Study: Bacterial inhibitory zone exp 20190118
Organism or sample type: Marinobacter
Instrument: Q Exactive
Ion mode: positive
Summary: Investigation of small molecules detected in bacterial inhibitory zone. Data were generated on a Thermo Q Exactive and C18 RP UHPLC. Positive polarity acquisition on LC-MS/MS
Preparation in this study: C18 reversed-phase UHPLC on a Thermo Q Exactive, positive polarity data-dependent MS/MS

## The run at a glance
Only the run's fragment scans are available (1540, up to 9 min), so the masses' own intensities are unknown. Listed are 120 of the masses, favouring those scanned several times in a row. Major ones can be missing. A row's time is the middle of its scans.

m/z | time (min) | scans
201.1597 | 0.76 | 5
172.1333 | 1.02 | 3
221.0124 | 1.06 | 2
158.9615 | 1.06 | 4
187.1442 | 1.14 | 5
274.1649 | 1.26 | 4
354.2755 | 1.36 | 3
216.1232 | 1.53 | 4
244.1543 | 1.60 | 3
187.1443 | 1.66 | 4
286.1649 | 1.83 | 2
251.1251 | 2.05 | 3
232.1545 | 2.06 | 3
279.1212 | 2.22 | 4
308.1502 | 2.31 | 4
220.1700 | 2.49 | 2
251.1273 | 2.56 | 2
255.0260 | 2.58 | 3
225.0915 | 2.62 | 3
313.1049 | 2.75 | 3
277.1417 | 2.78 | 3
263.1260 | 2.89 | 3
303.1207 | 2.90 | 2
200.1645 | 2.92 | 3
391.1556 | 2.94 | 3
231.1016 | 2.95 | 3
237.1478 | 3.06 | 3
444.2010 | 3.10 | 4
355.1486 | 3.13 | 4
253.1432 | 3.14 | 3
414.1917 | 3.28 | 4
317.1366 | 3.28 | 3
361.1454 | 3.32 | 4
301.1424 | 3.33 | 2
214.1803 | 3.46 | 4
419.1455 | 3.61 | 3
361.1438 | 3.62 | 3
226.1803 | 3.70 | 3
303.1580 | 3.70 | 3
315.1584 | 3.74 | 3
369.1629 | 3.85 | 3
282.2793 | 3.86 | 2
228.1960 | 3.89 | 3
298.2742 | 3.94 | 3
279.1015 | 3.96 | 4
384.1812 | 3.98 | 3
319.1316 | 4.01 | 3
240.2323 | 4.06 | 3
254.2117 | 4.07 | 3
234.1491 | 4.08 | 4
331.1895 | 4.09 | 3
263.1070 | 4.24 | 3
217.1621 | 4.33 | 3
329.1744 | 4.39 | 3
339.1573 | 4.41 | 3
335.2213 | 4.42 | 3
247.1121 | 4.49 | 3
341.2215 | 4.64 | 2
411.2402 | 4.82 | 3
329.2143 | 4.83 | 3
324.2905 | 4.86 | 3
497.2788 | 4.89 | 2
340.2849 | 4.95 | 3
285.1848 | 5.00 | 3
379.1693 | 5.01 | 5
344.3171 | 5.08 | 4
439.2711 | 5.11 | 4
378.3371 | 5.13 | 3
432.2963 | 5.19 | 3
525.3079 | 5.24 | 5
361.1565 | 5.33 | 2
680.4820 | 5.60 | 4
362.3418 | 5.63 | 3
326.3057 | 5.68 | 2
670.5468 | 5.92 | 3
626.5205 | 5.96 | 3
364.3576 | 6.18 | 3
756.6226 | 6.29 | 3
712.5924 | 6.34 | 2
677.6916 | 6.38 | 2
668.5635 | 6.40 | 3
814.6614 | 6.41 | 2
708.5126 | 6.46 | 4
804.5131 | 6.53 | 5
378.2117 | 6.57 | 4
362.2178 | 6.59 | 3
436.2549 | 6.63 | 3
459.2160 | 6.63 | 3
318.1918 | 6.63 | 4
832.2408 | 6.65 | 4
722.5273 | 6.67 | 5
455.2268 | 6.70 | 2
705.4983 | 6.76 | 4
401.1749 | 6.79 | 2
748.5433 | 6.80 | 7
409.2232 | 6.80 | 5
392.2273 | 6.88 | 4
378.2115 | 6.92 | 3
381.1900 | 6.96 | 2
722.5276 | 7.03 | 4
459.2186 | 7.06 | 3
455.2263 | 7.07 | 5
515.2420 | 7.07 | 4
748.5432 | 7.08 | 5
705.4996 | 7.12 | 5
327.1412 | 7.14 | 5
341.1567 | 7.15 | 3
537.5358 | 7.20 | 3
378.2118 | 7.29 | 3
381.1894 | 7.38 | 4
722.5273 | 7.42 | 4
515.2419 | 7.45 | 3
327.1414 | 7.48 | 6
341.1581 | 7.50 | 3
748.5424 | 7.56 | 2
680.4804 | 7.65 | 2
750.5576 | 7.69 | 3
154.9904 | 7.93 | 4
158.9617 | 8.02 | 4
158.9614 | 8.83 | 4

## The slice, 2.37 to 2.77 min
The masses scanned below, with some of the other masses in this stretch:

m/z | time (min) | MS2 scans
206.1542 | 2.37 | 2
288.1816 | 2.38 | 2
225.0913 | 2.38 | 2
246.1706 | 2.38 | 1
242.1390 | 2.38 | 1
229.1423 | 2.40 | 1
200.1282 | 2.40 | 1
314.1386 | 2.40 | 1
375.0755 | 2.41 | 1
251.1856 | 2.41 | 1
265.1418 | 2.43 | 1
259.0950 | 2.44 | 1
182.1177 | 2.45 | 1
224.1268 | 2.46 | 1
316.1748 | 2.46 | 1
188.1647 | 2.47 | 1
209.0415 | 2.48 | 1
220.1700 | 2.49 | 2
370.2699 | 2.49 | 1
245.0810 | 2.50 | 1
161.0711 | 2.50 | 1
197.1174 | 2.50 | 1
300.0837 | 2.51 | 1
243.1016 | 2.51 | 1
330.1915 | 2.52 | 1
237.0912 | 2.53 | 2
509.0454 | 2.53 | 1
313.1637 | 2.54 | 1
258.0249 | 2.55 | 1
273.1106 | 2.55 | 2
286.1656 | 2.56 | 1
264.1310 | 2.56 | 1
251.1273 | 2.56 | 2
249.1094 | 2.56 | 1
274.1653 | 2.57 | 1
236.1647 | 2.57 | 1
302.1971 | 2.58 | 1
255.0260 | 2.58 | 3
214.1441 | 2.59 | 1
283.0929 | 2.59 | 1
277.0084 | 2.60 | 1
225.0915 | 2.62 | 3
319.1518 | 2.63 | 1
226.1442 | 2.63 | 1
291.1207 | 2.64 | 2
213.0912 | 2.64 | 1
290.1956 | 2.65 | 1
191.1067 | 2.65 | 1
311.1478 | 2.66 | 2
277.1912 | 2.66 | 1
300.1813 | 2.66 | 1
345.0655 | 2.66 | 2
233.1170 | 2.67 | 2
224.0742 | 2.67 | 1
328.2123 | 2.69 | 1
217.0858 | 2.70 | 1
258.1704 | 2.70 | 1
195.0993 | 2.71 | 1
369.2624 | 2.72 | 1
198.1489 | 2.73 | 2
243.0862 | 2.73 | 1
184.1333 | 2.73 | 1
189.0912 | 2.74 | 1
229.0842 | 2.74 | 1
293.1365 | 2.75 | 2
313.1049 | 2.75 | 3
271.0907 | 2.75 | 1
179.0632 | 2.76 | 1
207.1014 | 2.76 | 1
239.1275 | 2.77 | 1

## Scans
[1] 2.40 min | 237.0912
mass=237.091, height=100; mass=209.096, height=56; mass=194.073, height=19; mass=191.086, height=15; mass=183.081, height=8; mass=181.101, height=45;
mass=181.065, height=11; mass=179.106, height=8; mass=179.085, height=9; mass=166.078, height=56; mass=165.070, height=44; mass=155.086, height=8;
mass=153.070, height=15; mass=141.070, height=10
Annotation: Ion formula C16H13O2+; adduct and structure open.
Peak formulas, by exact mass: 237.091 = C16H13O2+ precursor | 209.096 = C15H13O+ (CO lost) | 191.086 = C15H11+ (CH2O2 lost) | 183.081 = C13H11O+ (C3H2O lost) | 181.101 = C14H13+ (C2O2 lost) | 181.065 = C13H9O+ (C3H4O lost) | 179.085 = C14H11+ (C2H2O2 lost) | 165.070 = C13H9+ (C3H4O2 lost) | 155.086 = C12H11+ (C4H2O2 lost) | 153.070 = C12H9+ (C4H4O2 lost) | 141.070 = C11H9+ (C5H4O2 lost)

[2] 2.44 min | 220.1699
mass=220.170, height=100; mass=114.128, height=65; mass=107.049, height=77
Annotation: [M+H]+ of C14H21NO; best candidate, uncertain: 2-[[cyclohexyl(methyl)amino]methyl]phenol, CN(Cc1ccccc1O)C1CCCCC1.
Peak formulas, by exact mass: 220.170 = C14H22NO+ precursor | 114.128 = C7H16N+ | 107.049 = C7H7O+
Possible structures for C14H21NO [M+H]+ (probability): 2-[[cyclohexyl(methyl)amino]methyl]phenol, CN(Cc1ccccc1O)C1CCCCC1, p=0.60 | none of these, p=0.40

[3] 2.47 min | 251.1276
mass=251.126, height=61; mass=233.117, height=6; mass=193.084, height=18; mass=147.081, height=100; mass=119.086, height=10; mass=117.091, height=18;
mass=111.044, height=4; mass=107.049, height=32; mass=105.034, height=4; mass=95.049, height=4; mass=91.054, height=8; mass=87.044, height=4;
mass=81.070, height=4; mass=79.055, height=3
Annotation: Ion formula C14H19O4+; adduct and structure open.
Peak formulas, by exact mass: 251.126 = C14H19O4+ precursor | 233.117 = C14H17O3+ (H2O lost) | 147.081 = C10H11O+ | 119.086 = C9H11+ | 117.091 = C6H13O2+ | 107.049 = C7H7O+ | 95.049 = C6H7O+ | 91.054 = C7H7+ | 81.070 = C6H9+

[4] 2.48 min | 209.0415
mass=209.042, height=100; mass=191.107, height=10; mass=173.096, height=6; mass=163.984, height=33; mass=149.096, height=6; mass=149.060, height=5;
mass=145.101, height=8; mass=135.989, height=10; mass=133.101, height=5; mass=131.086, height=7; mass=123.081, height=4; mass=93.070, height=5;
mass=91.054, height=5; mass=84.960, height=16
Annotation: Losses from the precursor: C2H7N to 163.984. Formula: undetermined. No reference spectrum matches.

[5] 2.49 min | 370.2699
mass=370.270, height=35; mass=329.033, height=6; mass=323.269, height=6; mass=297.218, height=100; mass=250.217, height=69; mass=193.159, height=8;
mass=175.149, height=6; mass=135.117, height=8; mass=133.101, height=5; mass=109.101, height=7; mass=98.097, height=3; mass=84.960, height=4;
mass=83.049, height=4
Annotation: C19H36N3O4+; most likely C19H35N3O4 as [M+H]+. No structure assigned.
Peak formulas, by exact mass: 370.270 = C19H36N3O4+ precursor | 297.218 = C16H29N2O3+ (C3H7NO lost) | 250.217 = C16H28NO+ | 193.159 = C13H21O+ | 175.149 = C13H19+ | 135.117 = C10H15+ | 133.101 = C10H13+ | 109.101 = C8H13+

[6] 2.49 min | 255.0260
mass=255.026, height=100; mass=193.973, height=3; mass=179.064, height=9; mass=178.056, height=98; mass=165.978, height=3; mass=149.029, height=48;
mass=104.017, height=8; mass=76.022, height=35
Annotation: Ion formula probably C10H11N2O2S2+.
Peak formulas, by exact mass: 255.026 = C10H11N2O2S2+ precursor | 179.064 = C9H11N2S+ (CO2S lost) | 104.017 = C3H6NOS+ | 76.022 = C2H6NS+

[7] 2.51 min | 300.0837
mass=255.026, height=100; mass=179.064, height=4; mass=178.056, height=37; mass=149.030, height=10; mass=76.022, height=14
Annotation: C12H18N3O2S2+; most likely C12H17N3O2S2 as [M+H]+. No structure assigned.
Peak formulas, by exact mass: 255.026 = C10H11N2O2S2+ (C2H7N lost) | 76.022 = C2H6NS+

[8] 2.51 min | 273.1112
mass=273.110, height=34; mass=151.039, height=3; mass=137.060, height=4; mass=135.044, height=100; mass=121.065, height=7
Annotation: C14H18NaO4+; most likely C14H18O4 as [M+Na]+. No structure assigned. A better scan would help confirm this.
Peak formulas, by exact mass: 273.110 = C14H18NaO4+ precursor | 135.044 = C8H7O2+ | 121.065 = C8H9O+

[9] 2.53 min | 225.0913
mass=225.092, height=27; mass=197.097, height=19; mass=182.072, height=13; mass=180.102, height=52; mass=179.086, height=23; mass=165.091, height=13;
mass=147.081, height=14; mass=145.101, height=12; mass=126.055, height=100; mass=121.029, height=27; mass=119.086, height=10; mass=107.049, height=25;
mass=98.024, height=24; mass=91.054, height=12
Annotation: C15H13O2+; most likely C15H12O2 as [M+H]+. No structure assigned.

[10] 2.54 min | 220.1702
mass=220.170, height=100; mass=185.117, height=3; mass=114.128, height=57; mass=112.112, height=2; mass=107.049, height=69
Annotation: [M+H]+ of C14H21NO; best candidate, uncertain: 2-[[cyclohexyl(methyl)amino]methyl]phenol, CN(Cc1ccccc1O)C1CCCCC1.
Peak formulas, by exact mass: 220.170 = C14H22NO+ precursor | 114.128 = C7H16N+ | 107.049 = C7H7O+
Possible structures for C14H21NO [M+H]+ (probability): 2-[[cyclohexyl(methyl)amino]methyl]phenol, CN(Cc1ccccc1O)C1CCCCC1, p=0.60 | none of these, p=0.40

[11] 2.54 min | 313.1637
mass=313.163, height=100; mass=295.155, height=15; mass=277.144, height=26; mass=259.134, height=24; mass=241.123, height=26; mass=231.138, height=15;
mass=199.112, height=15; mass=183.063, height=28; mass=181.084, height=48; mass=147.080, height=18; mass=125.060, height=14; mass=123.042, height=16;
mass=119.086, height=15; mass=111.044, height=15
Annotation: C16H25O6+; most likely C16H24O6 as [M+H]+. No structure assigned.
Peak formulas, by exact mass: 313.163 = C16H25O6+ precursor | 295.155 = C16H23O5+ (H2O lost) | 277.144 = C16H21O4+ (2 H2O lost) | 259.134 = C16H19O3+ (3 H2O lost) | 241.123 = C16H17O2+ | 231.138 = C15H19O2+ | 199.112 = C14H15O+ | 181.084 = C10H13O3+ | 147.080 = C10H11O+ | 125.060 = C7H9O2+ | 119.086 = C9H11+ | 111.044 = C6H7O2+

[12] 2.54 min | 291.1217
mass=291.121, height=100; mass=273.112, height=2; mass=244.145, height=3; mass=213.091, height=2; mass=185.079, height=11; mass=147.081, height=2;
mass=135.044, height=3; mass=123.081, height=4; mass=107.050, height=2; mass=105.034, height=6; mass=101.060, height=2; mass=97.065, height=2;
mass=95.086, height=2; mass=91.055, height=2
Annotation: C14H20NaO5+; most likely C14H20O5 as [M+Na]+. No structure assigned. Another ion of the same compound would help confirm this.
Peak formulas, by exact mass: 291.121 = C14H20NaO5+ precursor | 273.112 = C14H18NaO4+ (H2O lost) | 213.091 = C14H13O2+ | 185.079 = C7H14NaO4+ | 147.081 = C10H11O+ | 135.044 = C8H7O2+ | 123.081 = C8H11O+ | 107.050 = C7H7O+ | 105.034 = C7H5O+ | 101.060 = C5H9O2+ | 97.065 = C6H9O+ | 95.086 = C7H11+ | 91.055 = C7H7+

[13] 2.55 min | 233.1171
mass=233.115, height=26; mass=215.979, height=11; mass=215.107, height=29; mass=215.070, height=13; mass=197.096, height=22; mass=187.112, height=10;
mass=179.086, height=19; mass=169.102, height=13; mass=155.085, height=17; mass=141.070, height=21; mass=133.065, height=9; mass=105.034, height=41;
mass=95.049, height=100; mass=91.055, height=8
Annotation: Ion formula C14H17O3+; adduct and structure open.
Peak formulas, by exact mass: 233.115 = C14H17O3+ precursor | 215.107 = C14H15O2+ (H2O lost) | 197.096 = C14H13O+ (2 H2O lost) | 187.112 = C13H15O+ (CH2O2 lost) | 179.086 = C14H11+ (3 H2O lost) | 169.102 = C13H13+ (CH2O2 + H2O lost) | 155.085 = C12H11+ (C2H6O3 lost) | 141.070 = C11H9+ (C3H8O3 lost) | 133.065 = C9H9O+ | 105.034 = C7H5O+ | 95.049 = C6H7O+ | 91.055 = C7H7+

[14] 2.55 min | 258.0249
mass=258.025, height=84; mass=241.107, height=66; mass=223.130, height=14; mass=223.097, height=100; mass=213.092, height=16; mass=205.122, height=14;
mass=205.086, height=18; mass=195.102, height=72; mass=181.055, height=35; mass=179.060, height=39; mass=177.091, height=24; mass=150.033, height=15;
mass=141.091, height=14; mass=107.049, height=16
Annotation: Formula: undetermined. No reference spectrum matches.

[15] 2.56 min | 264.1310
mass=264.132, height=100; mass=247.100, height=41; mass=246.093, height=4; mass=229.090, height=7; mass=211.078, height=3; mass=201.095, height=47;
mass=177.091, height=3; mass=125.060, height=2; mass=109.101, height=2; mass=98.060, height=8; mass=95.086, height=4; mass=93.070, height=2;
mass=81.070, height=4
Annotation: Fragments with one fitting formula: 95.086 C7H11+, 81.070 C6H9+. Formula: undetermined. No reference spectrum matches.

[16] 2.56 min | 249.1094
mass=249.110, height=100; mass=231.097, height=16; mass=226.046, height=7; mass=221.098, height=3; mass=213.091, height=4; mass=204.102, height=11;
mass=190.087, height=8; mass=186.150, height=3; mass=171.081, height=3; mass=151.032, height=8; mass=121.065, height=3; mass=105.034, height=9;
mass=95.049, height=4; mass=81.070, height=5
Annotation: Ion formula probably C12H18NaO4+. Another ion of the same compound would help confirm this.

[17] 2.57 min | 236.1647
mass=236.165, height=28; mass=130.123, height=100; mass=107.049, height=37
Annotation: C14H22NO2+; most likely C14H21NO2 as [M+H]+. No structure assigned.
Peak formulas, by exact mass: 236.165 = C14H22NO2+ precursor | 130.123 = C7H16NO+ | 107.049 = C7H7O+

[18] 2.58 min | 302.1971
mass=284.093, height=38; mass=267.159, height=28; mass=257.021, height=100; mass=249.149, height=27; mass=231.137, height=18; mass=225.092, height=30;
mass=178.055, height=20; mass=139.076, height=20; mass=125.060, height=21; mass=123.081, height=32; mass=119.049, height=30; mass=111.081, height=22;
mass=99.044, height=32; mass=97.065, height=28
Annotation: Ion formula probably C15H28NO5+.
Peak formulas, by exact mass: 267.159 = C15H23O4+ (H2O + NH3 lost) | 249.149 = C15H21O3+ (2 H2O + NH3 lost) | 231.137 = C15H19O2+ | 139.076 = C8H11O2+ | 125.060 = C7H9O2+ | 123.081 = C8H11O+ | 119.049 = C8H7O+ | 111.081 = C7H11O+ | 99.044 = C5H7O2+ | 97.065 = C6H9O+

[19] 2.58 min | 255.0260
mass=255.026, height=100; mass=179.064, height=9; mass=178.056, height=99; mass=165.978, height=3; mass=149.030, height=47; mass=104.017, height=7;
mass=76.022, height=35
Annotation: Ion formula probably C10H11N2O2S2+.
Peak formulas, by exact mass: 255.026 = C10H11N2O2S2+ precursor | 179.064 = C9H11N2S+ (CO2S lost) | 104.017 = C3H6NOS+ | 76.022 = C2H6NS+

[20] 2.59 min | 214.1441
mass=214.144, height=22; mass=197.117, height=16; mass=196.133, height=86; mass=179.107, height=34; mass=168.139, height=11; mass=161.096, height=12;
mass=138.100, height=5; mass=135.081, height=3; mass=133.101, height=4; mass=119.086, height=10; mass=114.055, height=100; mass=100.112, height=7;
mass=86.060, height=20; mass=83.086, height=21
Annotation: C11H20NO3+; most likely C11H19NO3 as [M+H]+. No structure assigned.
Peak formulas, by exact mass: 214.144 = C11H20NO3+ precursor | 197.117 = C11H17O3+ (NH3 lost) | 196.133 = C11H18NO2+ (H2O lost) | 179.107 = C11H15O2+ (H2O + NH3 lost) | 168.139 = C10H18NO+ (CH2O2 lost) | 161.096 = C11H13O+ (2 H2O + NH3 lost) | 119.086 = C9H11+ | 114.055 = C5H8NO2+ | 100.112 = C6H14N+ | 86.060 = C4H8NO+ | 83.086 = C6H11+
Possible structures for C11H19NO3 [M+H]+ (probability): 5-(cyclohexylamino)-5-oxopentanoic acid, O=C(O)CCCC(=O)NC1CCCCC1 (in silico), p=0.11 | none of these, p=0.89

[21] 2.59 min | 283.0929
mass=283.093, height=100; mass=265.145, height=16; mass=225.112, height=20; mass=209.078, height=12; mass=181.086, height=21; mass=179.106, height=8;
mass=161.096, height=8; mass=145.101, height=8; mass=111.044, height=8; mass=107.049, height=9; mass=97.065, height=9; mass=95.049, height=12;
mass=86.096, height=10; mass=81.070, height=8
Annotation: Fragments with one fitting formula: 86.096 C5H12N+, 81.070 C6H9+. Formula: undetermined. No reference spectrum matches.

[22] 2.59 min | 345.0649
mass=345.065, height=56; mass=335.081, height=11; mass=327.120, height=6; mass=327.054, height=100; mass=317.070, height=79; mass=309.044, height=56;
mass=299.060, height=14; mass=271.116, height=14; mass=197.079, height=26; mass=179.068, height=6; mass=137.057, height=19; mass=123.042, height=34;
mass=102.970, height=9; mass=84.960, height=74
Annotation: Losses from the precursor: H2O to 327.054, CO to 317.070, 2 H2O to 309.044, CH2O2 to 299.060. Formula: undetermined. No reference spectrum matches.

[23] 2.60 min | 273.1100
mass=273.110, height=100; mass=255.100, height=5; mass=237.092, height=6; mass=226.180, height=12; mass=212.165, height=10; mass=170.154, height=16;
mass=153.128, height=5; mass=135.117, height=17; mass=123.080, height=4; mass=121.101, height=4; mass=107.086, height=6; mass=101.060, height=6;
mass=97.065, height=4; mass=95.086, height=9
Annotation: C14H18NaO4+; most likely C14H18O4 as [M+Na]+. No structure assigned.
Peak formulas, by exact mass: 273.110 = C14H18NaO4+ precursor | 255.100 = C14H16NaO3+ (H2O lost) | 153.128 = C10H17O+ | 135.117 = C10H15+ | 123.080 = C8H11O+ | 121.101 = C9H13+ | 107.086 = C8H11+ | 101.060 = C5H9O2+ | 97.065 = C6H9O+ | 95.086 = C7H11+

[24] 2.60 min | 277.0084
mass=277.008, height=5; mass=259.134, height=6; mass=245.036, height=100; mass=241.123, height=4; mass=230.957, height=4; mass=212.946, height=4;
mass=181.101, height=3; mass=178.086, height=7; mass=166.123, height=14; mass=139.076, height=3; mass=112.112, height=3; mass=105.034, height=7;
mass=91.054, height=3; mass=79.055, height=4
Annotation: Ion formula probably C10H10N2NaO2S2+. Another ion of the same compound would help confirm this.
Peak formulas, by exact mass: 277.008 = C10H10N2NaO2S2+ precursor | 245.036 = C10H10N2NaO2S+ (S lost) | 105.034 = C7H5O+

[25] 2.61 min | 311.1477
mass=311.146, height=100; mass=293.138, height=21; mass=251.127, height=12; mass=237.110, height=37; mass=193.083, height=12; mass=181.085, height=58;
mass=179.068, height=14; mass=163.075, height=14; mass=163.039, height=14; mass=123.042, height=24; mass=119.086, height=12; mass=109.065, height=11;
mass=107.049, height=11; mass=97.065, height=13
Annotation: C16H23O6+; most likely C16H22O6 as [M+H]+. No structure assigned.
Peak formulas, by exact mass: 311.146 = C16H23O6+ precursor | 293.138 = C16H21O5+ (H2O lost) | 251.127 = C14H19O4+ (C2H4O2 lost) | 237.110 = C13H17O4+ (C3H6O2 lost) | 181.085 = C10H13O3+ | 163.075 = C10H11O2+ | 163.039 = C9H7O3+ | 119.086 = C9H11+ | 109.065 = C7H9O+ | 107.049 = C7H7O+ | 97.065 = C6H9O+

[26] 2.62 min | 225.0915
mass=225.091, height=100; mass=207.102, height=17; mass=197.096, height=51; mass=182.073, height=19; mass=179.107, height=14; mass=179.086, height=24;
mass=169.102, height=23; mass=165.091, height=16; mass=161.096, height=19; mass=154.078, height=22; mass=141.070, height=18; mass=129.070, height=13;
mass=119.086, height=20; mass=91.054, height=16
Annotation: Ion formula C15H13O2+; adduct and structure open.
Peak formulas, by exact mass: 225.091 = C15H13O2+ precursor | 197.096 = C14H13O+ (CO lost) | 179.086 = C14H11+ (CH2O2 lost) | 169.102 = C13H13+ (C2O2 lost) | 141.070 = C11H9+ (C4H4O2 lost) | 129.070 = C10H9+ (C5H4O2 lost) | 91.054 = C7H7+

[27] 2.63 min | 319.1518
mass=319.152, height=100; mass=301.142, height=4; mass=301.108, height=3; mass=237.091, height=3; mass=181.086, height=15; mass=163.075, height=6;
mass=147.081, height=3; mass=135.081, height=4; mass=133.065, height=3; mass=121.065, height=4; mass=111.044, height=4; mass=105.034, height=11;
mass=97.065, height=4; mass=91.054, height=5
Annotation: Ion formula probably C16H24NaO5+. Another ion of the same compound would help confirm this.
Peak formulas, by exact mass: 319.152 = C16H24NaO5+ precursor | 301.142 = C16H22NaO4+ (H2O lost) | 181.086 = C10H13O3+ | 163.075 = C10H11O2+ | 147.081 = C10H11O+ | 135.081 = C9H11O+ | 133.065 = C9H9O+ | 121.065 = C8H9O+ | 111.044 = C6H7O2+ | 105.034 = C7H5O+ | 97.065 = C6H9O+ | 91.054 = C7H7+

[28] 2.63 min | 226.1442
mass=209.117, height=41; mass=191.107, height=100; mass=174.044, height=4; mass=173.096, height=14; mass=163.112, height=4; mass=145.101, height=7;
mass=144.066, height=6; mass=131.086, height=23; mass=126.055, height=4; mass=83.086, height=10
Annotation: Ion formula C12H20NO3+; adduct and structure open. A better scan would help confirm this.
Peak formulas, by exact mass: 209.117 = C12H17O3+ (NH3 lost) | 191.107 = C12H15O2+ (H2O + NH3 lost) | 173.096 = C12H13O+ (2 H2O + NH3 lost) | 145.101 = C11H13+ | 131.086 = C10H11+ | 83.086 = C6H11+

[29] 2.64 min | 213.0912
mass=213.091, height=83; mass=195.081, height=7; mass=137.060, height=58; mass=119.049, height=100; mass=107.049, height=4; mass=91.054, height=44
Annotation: Ion formula C14H13O2+; adduct and structure open.
Peak formulas, by exact mass: 213.091 = C14H13O2+ precursor | 195.081 = C14H11O+ (H2O lost) | 137.060 = C8H9O2+ (C6H4 lost) | 119.049 = C8H7O+ (C6H6O lost) | 107.049 = C7H7O+ | 91.054 = C7H7+
Possible structures (probability): stilbene-4,4'-diol, Oc1ccc(C=Cc2ccc(O)cc2)cc1 as [M+H]+, p=0.06 | OCc1ccc(O)c(Cc2ccc(O)cc2)c1 as [M+H-H2O]+, p=0.05 | none of these, p=0.89

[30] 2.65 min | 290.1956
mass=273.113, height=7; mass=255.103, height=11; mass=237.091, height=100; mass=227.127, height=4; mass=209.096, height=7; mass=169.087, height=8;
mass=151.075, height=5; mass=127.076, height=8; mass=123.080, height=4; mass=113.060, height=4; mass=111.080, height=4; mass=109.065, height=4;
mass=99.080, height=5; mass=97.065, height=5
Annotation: Ion formula probably C14H28NO5+. Much of the strong signal is not assigned to this ion.

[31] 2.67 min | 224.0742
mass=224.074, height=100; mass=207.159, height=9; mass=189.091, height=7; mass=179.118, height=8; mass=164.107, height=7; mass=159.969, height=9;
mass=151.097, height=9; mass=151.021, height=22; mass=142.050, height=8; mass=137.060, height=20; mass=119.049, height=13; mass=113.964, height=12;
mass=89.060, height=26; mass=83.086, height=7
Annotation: Fragments with one fitting formula: 83.086 C6H11+. Formula: undetermined. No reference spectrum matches.

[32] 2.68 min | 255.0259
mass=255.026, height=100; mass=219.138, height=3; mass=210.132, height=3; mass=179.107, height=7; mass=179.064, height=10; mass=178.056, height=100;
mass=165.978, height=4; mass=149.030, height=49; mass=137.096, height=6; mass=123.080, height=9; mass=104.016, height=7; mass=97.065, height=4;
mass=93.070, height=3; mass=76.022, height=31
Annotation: Ion formula probably C10H11N2O2S2+.
Peak formulas, by exact mass: 255.026 = C10H11N2O2S2+ precursor | 179.064 = C9H11N2S+ (CO2S lost) | 123.080 = C8H11O+ | 104.016 = C3H6NOS+ | 76.022 = C2H6NS+

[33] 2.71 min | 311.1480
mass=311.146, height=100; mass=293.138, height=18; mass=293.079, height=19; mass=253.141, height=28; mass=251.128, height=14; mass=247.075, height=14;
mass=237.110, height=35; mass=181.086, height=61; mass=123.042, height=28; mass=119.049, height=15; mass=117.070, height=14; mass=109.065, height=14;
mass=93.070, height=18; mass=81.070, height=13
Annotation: Ion formula probably C16H23O6+.
Peak formulas, by exact mass: 311.146 = C16H23O6+ precursor | 293.138 = C16H21O5+ (H2O lost) | 251.128 = C14H19O4+ (C2H4O2 lost) | 237.110 = C13H17O4+ (C3H6O2 lost) | 181.086 = C10H13O3+ | 119.049 = C8H7O+ | 117.070 = C9H9+ | 109.065 = C7H9O+ | 93.070 = C7H9+ | 81.070 = C6H9+

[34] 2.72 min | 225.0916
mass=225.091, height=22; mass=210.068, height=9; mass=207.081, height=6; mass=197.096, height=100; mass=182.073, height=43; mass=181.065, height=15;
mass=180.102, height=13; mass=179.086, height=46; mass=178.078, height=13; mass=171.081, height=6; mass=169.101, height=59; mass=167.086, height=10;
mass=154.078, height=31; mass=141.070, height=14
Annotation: Ion formula C15H13O2+; adduct and structure open.
Peak formulas, by exact mass: 225.091 = C15H13O2+ precursor | 207.081 = C15H11O+ (H2O lost) | 197.096 = C14H13O+ (CO lost) | 181.065 = C13H9O+ (C2H4O lost) | 179.086 = C14H11+ (CH2O2 lost) | 171.081 = C12H11O+ (C3H2O lost) | 169.101 = C13H13+ (C2O2 lost) | 167.086 = C13H11+ (C2H2O2 lost) | 141.070 = C11H9+ (C4H4O2 lost)

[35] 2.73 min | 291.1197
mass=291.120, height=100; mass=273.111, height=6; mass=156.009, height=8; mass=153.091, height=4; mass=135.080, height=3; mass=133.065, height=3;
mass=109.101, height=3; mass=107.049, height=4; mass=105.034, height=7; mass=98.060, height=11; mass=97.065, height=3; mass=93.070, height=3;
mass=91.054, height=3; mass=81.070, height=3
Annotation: Ion formula probably C14H20NaO5+. Another ion of the same compound would help confirm this.
Peak formulas, by exact mass: 291.120 = C14H20NaO5+ precursor | 273.111 = C14H18NaO4+ (H2O lost) | 153.091 = C9H13O2+ | 135.080 = C9H11O+ | 133.065 = C9H9O+ | 109.101 = C8H13+ | 107.049 = C7H7O+ | 105.034 = C7H5O+ | 97.065 = C6H9O+ | 93.070 = C7H9+ | 91.054 = C7H7+ | 81.070 = C6H9+

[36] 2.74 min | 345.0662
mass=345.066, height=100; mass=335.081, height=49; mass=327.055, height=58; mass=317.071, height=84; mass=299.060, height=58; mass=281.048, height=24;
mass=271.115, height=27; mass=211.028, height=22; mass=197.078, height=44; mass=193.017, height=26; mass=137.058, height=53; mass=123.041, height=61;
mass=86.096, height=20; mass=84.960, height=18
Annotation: Losses from the precursor: H2O to 327.055, CO to 317.071, CH2O2 to 299.060. Fragments with one fitting formula: 86.096 C5H12N+. Candidate ion formulas, none certain: C15H13N4O4S+, score 0.16. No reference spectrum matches.

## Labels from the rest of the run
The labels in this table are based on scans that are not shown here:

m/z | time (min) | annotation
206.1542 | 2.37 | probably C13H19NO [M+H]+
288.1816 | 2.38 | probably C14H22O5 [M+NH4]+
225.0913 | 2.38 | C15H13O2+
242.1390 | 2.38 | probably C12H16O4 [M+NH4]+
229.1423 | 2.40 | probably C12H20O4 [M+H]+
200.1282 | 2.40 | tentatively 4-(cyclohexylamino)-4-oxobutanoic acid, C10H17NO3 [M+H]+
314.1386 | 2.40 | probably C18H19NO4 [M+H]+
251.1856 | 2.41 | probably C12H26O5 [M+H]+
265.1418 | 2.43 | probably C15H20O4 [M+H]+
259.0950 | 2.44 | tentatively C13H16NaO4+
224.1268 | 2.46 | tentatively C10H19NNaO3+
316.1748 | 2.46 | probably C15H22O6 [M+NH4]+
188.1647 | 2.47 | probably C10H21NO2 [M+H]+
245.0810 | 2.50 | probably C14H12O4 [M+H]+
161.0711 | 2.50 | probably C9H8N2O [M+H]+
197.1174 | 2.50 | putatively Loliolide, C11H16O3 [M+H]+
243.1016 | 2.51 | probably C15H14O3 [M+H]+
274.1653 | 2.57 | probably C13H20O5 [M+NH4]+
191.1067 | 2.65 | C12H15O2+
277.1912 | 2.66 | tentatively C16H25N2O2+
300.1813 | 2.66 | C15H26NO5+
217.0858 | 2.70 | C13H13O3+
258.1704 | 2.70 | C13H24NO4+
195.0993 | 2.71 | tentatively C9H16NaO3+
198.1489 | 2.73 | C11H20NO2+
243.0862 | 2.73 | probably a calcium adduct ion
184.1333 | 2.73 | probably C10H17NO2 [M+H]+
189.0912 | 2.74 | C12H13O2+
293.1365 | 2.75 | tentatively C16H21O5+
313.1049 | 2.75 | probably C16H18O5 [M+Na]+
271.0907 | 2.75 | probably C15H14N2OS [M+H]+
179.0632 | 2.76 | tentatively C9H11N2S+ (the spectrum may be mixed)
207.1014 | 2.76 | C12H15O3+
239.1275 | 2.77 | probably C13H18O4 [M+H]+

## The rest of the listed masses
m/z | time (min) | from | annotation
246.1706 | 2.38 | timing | probably [M+NH4]+ of the molecule that gives 229.1423 (C12H20O4)
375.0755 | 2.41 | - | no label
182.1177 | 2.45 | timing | probably [M+H-H2O]+ of the molecule that gives 200.1282 (tentatively 4-(cyclohexylamino)-4-oxobutanoic acid)
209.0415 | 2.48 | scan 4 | no label
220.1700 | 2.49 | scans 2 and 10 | tentatively 2-[[cyclohexyl(methyl)amino]methyl]phenol, C14H21NO [M+H]+
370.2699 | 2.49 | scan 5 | probably C19H35N3O4 [M+H]+
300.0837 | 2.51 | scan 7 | probably C12H17N3O2S2 [M+H]+
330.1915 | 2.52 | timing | probably [M+NH4]+ of the molecule that gives 313.1637 (C16H24O6)
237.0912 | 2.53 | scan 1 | C16H13O2+
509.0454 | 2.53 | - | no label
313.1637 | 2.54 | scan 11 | probably C16H24O6 [M+H]+
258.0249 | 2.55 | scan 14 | no label
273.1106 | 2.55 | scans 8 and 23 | probably C14H18O4 [M+Na]+
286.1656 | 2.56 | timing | probably [M+NH4]+ of the molecule that gives 291.1207 (C14H20O5)
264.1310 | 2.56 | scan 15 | no label
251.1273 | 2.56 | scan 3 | C14H19O4+
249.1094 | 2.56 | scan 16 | tentatively C12H18NaO4+
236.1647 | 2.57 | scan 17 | probably C14H21NO2 [M+H]+
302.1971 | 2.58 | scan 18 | tentatively C15H28NO5+
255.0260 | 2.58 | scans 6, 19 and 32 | tentatively C10H11N2O2S2+
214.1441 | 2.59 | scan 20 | probably C11H19NO3 [M+H]+
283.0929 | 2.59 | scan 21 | no label
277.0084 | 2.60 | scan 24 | tentatively C10H10N2NaO2S2+
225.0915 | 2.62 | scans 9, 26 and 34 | probably C15H12O2 [M+H]+
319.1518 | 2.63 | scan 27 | tentatively C16H24NaO5+
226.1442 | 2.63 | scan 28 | probably C12H20NO3+
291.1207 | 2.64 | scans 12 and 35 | probably C14H20O5 [M+Na]+
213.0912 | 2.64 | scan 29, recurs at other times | C14H13O2+ (perhaps background, or a peak's tail)
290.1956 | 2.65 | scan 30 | tentatively C14H28NO5+ (the spectrum may be mixed)
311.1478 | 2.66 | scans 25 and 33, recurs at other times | probably C16H22O6 [M+H]+ (perhaps background, or a peak's tail)
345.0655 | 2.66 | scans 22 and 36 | no label
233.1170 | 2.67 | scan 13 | C14H17O3+
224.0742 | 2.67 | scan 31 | no label
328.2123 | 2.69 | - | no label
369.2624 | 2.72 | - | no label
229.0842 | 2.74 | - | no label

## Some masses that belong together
- At 2.40 min, 2 masses probably come from one molecule, C12H20O4: 229.1423 [M+H]+ and 246.1706 [M+NH4]+.
- At 2.40 min, 2 masses probably come from one molecule, tentatively 4-(cyclohexylamino)-4-oxobutanoic acid (C10H17NO3): 200.1282 [M+H]+ and 182.1177 [M+H-H2O]+.
- At 2.54 min, 2 masses probably come from one molecule, C16H24O6: 313.1637 [M+H]+ and 330.1915 [M+NH4]+.
- At 2.64 min, 2 masses probably come from one molecule, C14H20O5: 291.1207 [M+Na]+ and 286.1656 [M+NH4]+.